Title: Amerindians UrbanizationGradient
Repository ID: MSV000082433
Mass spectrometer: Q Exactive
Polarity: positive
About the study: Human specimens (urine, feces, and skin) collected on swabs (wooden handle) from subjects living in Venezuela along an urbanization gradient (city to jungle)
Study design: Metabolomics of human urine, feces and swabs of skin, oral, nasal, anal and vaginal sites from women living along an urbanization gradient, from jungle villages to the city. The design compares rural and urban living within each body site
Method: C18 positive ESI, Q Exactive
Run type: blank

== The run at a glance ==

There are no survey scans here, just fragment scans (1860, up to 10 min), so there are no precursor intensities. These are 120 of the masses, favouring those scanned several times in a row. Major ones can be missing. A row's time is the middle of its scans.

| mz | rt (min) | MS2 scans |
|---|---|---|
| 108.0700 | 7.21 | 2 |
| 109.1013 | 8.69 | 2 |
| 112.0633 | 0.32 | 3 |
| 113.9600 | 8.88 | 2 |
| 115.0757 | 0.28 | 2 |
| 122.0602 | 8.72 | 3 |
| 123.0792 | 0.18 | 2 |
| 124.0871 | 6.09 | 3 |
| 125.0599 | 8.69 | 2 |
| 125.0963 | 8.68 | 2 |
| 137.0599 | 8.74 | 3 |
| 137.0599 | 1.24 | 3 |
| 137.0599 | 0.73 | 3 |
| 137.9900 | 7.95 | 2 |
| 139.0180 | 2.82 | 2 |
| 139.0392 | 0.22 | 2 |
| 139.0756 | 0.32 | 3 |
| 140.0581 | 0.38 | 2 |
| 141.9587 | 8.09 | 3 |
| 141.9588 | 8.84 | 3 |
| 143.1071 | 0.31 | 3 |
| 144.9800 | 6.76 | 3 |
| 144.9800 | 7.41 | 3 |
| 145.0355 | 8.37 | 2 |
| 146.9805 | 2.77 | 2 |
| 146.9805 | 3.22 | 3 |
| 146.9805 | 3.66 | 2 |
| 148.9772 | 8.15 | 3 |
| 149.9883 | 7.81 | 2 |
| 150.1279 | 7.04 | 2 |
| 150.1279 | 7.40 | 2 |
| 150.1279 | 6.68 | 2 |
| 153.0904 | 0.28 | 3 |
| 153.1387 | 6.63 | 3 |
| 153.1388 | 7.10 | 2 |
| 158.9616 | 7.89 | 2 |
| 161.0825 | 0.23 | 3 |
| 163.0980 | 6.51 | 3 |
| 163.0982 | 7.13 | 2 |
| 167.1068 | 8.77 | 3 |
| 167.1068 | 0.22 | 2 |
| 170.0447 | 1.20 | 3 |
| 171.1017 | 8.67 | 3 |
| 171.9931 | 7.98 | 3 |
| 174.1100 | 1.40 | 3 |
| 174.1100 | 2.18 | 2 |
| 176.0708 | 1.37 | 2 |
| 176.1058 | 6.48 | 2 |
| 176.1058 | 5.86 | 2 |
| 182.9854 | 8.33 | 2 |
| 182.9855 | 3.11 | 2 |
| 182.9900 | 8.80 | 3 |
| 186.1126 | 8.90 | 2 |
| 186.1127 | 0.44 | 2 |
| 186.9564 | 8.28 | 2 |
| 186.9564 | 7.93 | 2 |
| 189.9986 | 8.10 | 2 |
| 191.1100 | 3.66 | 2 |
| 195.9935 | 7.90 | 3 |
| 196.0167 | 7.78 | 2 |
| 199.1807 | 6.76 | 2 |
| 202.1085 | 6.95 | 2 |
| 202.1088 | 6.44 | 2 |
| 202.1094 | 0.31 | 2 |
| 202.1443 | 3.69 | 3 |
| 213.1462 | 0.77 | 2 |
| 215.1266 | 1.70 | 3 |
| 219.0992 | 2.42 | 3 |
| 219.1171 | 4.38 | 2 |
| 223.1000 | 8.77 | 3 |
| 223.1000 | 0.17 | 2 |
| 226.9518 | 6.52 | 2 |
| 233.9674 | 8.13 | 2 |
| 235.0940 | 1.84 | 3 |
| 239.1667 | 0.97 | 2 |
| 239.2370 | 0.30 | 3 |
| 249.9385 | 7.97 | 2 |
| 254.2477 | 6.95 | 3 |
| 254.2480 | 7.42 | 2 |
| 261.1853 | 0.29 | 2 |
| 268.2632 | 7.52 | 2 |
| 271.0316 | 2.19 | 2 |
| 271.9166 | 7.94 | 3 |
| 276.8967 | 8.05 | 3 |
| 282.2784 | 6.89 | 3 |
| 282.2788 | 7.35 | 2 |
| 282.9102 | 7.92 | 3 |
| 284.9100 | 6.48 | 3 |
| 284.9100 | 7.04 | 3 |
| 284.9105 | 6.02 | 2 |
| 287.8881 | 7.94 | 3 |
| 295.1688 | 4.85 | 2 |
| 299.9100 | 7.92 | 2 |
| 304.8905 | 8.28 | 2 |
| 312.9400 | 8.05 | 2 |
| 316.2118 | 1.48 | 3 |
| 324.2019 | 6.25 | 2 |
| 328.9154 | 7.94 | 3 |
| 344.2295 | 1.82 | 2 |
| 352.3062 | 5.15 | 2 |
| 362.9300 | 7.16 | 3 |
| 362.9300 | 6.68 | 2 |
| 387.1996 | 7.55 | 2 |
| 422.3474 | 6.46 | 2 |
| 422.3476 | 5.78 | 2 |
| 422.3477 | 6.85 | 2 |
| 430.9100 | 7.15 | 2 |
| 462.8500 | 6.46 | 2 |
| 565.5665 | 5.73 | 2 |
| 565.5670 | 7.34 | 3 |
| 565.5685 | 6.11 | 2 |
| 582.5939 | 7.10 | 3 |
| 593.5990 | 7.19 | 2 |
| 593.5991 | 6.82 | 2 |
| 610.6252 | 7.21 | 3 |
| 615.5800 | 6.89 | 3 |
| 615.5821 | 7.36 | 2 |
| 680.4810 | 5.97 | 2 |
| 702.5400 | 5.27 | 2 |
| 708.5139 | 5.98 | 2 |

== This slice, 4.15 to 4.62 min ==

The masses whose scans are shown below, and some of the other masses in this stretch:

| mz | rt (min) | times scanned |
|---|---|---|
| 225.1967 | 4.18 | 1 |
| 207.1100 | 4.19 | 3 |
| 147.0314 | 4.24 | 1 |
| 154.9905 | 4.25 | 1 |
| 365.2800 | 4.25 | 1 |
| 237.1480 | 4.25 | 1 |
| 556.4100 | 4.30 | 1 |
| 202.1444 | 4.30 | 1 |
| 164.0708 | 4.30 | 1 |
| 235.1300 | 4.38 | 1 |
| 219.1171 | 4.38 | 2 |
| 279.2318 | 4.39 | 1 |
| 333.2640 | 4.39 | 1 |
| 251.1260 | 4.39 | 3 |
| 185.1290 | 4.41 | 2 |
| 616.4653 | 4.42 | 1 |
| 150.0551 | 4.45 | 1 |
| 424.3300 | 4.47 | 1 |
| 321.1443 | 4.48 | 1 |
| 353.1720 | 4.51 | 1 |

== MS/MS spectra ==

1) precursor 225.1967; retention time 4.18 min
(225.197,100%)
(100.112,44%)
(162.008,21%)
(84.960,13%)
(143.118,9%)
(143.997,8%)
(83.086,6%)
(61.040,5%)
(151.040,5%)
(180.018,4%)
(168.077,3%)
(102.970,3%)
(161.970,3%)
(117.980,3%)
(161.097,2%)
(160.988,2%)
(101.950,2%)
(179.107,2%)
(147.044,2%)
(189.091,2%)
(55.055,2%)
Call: [M+H]+ of C13H24N2O, probably Dicyclohexylurea, O=C(NC1CCCCC1)NC1CCCCC1. Confidence 0.90. Likely class: Organic carbonic acids and derivatives.
Chance of each structure for C13H24N2O [M+H]+:
- Dicyclohexylurea, O=C(NC1CCCCC1)NC1CCCCC1, p=0.90
- something else, p=0.10

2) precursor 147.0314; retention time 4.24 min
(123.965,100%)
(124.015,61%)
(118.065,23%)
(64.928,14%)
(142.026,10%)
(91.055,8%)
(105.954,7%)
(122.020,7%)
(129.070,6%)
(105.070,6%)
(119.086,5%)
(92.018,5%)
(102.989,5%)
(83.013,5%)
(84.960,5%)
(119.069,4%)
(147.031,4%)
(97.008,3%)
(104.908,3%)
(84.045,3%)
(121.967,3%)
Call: Unassigned.

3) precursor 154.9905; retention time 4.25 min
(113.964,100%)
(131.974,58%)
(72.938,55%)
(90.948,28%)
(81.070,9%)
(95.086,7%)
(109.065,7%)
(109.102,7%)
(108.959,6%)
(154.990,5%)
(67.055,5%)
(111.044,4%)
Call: Reads as inorganic or metal-containing ion. Confidence 0.80.

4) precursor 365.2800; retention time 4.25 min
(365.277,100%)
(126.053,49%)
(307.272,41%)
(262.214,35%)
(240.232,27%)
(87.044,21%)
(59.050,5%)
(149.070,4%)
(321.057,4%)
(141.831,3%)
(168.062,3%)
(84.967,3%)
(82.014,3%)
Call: Lauramidopropyl betaine, CCCCCCCCCCCC(=O)NCCC[N+](C)(C)CC(=O)[O-] or a close isomer (C19H38N2O3, [M+Na]+). Confidence 0.92. Likely class: Carboxylic acids and derivatives.

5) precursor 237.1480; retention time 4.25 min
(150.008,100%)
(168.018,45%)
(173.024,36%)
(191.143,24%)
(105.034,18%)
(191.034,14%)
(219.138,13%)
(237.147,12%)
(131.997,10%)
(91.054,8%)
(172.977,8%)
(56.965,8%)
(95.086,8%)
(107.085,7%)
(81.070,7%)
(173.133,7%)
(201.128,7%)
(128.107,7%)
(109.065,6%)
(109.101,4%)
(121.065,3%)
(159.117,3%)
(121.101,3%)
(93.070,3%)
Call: Precursor loses H2O to 219.138, CH2O2 to 191.143. Composition C14H21O3+; not identified further. A better scan would help confirm this. Much of the strong signal is not assigned to this ion.

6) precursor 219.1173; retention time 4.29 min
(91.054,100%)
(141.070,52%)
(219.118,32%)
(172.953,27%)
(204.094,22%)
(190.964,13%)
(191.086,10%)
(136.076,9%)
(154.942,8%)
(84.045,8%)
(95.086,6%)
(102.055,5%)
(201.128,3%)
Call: Composition C17H15+; not identified further. This ion alone may not settle the call. Confidence 0.95.

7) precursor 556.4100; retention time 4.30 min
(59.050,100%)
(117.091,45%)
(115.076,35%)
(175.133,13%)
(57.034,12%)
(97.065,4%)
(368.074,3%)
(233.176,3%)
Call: Fragments with one fitting formula: 117.091 C6H13O2+, 115.076 C6H11O2+, 59.050 C3H7O+, 57.034 C3H5O+. Tentative formulas, best first: C33H54N3O4+, score 0.08.

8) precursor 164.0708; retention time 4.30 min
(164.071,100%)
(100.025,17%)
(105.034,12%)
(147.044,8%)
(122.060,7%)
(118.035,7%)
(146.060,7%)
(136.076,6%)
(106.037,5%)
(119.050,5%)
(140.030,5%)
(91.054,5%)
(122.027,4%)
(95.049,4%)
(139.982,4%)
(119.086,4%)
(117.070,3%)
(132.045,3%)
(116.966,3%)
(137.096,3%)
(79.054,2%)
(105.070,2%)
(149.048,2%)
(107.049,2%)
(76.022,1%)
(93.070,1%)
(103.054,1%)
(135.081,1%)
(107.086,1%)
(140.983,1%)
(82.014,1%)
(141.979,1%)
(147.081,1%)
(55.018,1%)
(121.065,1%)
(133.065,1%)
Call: Precursor loses NH3 to 147.044, H2O to 146.060, CO to 136.076, C2H2O to 122.060. Composition C9H10NO2+; not identified further. Confidence 0.99.

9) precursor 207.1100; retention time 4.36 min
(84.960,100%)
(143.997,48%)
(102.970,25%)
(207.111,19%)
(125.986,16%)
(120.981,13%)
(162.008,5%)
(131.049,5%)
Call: Ion formula probably C9H16N2NaO2+. This ion alone may not settle the call. Much of the strong signal is not assigned to this ion.

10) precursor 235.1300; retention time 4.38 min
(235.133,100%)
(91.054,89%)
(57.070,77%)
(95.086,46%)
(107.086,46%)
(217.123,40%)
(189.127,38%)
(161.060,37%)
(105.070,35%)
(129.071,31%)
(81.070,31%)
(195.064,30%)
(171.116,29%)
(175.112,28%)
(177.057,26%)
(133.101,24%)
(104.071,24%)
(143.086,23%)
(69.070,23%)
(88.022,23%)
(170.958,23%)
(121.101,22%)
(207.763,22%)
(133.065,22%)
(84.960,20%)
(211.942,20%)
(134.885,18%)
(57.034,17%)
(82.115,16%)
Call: Ion C12H20NaO3+, likely [M+Na]+ of C12H20O3; structure open. This ion alone may not settle the call. Confidence 0.71.

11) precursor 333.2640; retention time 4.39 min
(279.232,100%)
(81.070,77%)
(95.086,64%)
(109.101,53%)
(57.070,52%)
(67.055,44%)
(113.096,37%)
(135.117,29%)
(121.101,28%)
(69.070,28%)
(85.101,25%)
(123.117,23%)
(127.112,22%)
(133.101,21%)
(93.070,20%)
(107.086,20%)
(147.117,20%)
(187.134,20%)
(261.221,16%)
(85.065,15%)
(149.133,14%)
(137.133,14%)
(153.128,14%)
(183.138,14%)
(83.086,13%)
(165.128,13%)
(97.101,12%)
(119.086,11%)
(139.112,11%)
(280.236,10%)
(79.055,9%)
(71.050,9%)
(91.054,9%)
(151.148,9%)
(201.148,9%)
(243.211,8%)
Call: Precursor loses 3 H2O to 279.232. Ion C18H37O5+, likely [M+H]+ of C18H36O5; structure open. Confidence 0.98. Likely class: Fatty Acyls.
Chance of each structure for C18H36O5 [M+H]+:
- 9,11,12-trihydroxyoctadecanoic acid, CCCCCCC(O)C(O)CC(O)CCCCCCCC(=O)O, p=0.09
- 10,11,12-trihydroxyoctadecanoic acid, CCCCCCC(O)C(O)C(O)CCCCCCCCC(=O)O, p=0.06
- 9,10,12-trihydroxyoctadecanoic acid, CCCCCCC(O)CC(O)C(O)CCCCCCCC(=O)O, p=0.05
- something else, p=0.80

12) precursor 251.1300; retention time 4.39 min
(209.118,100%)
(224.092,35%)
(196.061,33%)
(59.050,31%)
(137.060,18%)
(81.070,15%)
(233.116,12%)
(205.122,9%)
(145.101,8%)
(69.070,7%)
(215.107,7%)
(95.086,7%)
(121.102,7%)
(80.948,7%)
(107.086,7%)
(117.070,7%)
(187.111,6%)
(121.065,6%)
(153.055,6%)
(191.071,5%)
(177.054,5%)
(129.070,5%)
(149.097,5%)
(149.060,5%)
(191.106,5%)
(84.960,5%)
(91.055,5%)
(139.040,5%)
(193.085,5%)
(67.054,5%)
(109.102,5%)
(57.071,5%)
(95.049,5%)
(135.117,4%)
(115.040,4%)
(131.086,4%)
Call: Fragments with one fitting formula: 145.101 C11H13+, 137.060 C8H9O2+, 81.070 C6H9+, 69.070 C5H9+, 59.050 C3H7O+.

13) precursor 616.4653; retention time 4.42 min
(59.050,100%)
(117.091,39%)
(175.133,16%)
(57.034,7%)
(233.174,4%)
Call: Fragments: 175.133 C9H19O3+, 117.091 C6H13O2+, 59.050 C3H7O+, 57.034 C3H5O+. [M+NH4]+ of C30H62O11, probably PPG (10), CC(O)COC(C)COC(C)COC(C)COC(C)COC(C)COC(C)COC(C)COC(C)COC(C)CO. Confidence 0.81. Likely class: Organooxygen compounds.
Chance of each structure for C30H62O11 [M+NH4]+:
- PPG (10), CC(O)COC(C)COC(C)COC(C)COC(C)COC(C)COC(C)COC(C)COC(C)COC(C)CO, p=0.81
- CC(O)COC(C)COC(C)COC(C)COC(C)COCC(C)OCC(C)OCC(C)OCC(C)OCC(C)O, p=0.06
- something else, p=0.13

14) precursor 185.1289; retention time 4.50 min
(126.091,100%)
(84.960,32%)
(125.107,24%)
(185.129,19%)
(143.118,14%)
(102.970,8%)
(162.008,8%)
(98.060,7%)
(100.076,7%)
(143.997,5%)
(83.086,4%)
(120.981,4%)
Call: Precursor loses C2H2O to 143.118, C2H4O2 to 125.107. Peaks explained: 143.118 C7H15N2O+, 126.091 C7H12NO+, 125.107 C7H13N2+. Ion C9H17N2O2+, likely [M+H]+ of C9H16N2O2; structure open. Confidence 0.87.
Chance of each structure for C9H16N2O2 [M+H]+:
- N-[3-(2-oxopyrrolidin-1-yl)propyl]acetamide, CC(=O)NCCCN1CCCC1=O, p=0.51
- something else, p=0.49

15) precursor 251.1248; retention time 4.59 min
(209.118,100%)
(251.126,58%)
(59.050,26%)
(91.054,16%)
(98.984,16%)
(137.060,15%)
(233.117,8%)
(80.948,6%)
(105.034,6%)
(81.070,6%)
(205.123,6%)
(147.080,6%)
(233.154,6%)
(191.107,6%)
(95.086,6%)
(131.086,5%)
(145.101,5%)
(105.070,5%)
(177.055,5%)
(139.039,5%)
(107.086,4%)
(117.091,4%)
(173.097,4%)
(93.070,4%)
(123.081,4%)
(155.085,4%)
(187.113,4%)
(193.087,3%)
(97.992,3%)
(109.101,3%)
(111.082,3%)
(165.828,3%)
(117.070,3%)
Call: Ion formula probably C12H20NaO4+. This ion alone may not settle the call. Confidence 0.62.

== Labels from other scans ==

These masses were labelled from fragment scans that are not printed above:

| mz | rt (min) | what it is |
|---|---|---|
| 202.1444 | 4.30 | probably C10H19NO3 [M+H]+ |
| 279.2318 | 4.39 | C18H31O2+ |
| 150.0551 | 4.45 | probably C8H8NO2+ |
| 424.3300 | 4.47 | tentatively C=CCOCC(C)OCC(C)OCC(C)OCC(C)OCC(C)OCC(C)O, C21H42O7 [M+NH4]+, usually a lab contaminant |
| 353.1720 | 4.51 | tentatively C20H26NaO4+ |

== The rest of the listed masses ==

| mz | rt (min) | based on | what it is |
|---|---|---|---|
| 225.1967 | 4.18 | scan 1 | likely Dicyclohexylurea, C13H24N2O [M+H]+, usually a lab contaminant |
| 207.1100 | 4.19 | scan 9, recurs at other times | tentatively C9H16N2NaO2+ (the spectrum may be mixed) (perhaps background, or a peak's tail) |
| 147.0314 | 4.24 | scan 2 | unknown |
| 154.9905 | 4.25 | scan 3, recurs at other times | probably an inorganic or metal-containing ion (perhaps background, or a peak's tail) |
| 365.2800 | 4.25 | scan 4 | Lauramidopropyl betaine or an isomer, C19H38N2O3 [M+Na]+, usually a lab contaminant |
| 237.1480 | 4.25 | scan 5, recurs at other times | probably C14H21O3+ (the spectrum may be mixed) (perhaps background, or a peak's tail) |
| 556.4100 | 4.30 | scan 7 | unknown |
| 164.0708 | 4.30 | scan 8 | C9H10NO2+ |
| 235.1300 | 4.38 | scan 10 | probably C12H20O3 [M+Na]+ |
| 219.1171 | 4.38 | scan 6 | probably C17H15+ |
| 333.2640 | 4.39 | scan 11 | probably C18H36O5 [M+H]+ |
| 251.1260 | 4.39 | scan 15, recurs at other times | tentatively C12H20NaO4+ (perhaps background, or a peak's tail) |
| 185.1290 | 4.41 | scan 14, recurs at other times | probably C9H16N2O2 [M+H]+ (perhaps background, or a peak's tail) |
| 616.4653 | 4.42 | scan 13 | likely PPG (10), C30H62O11 [M+NH4]+, usually a lab contaminant |
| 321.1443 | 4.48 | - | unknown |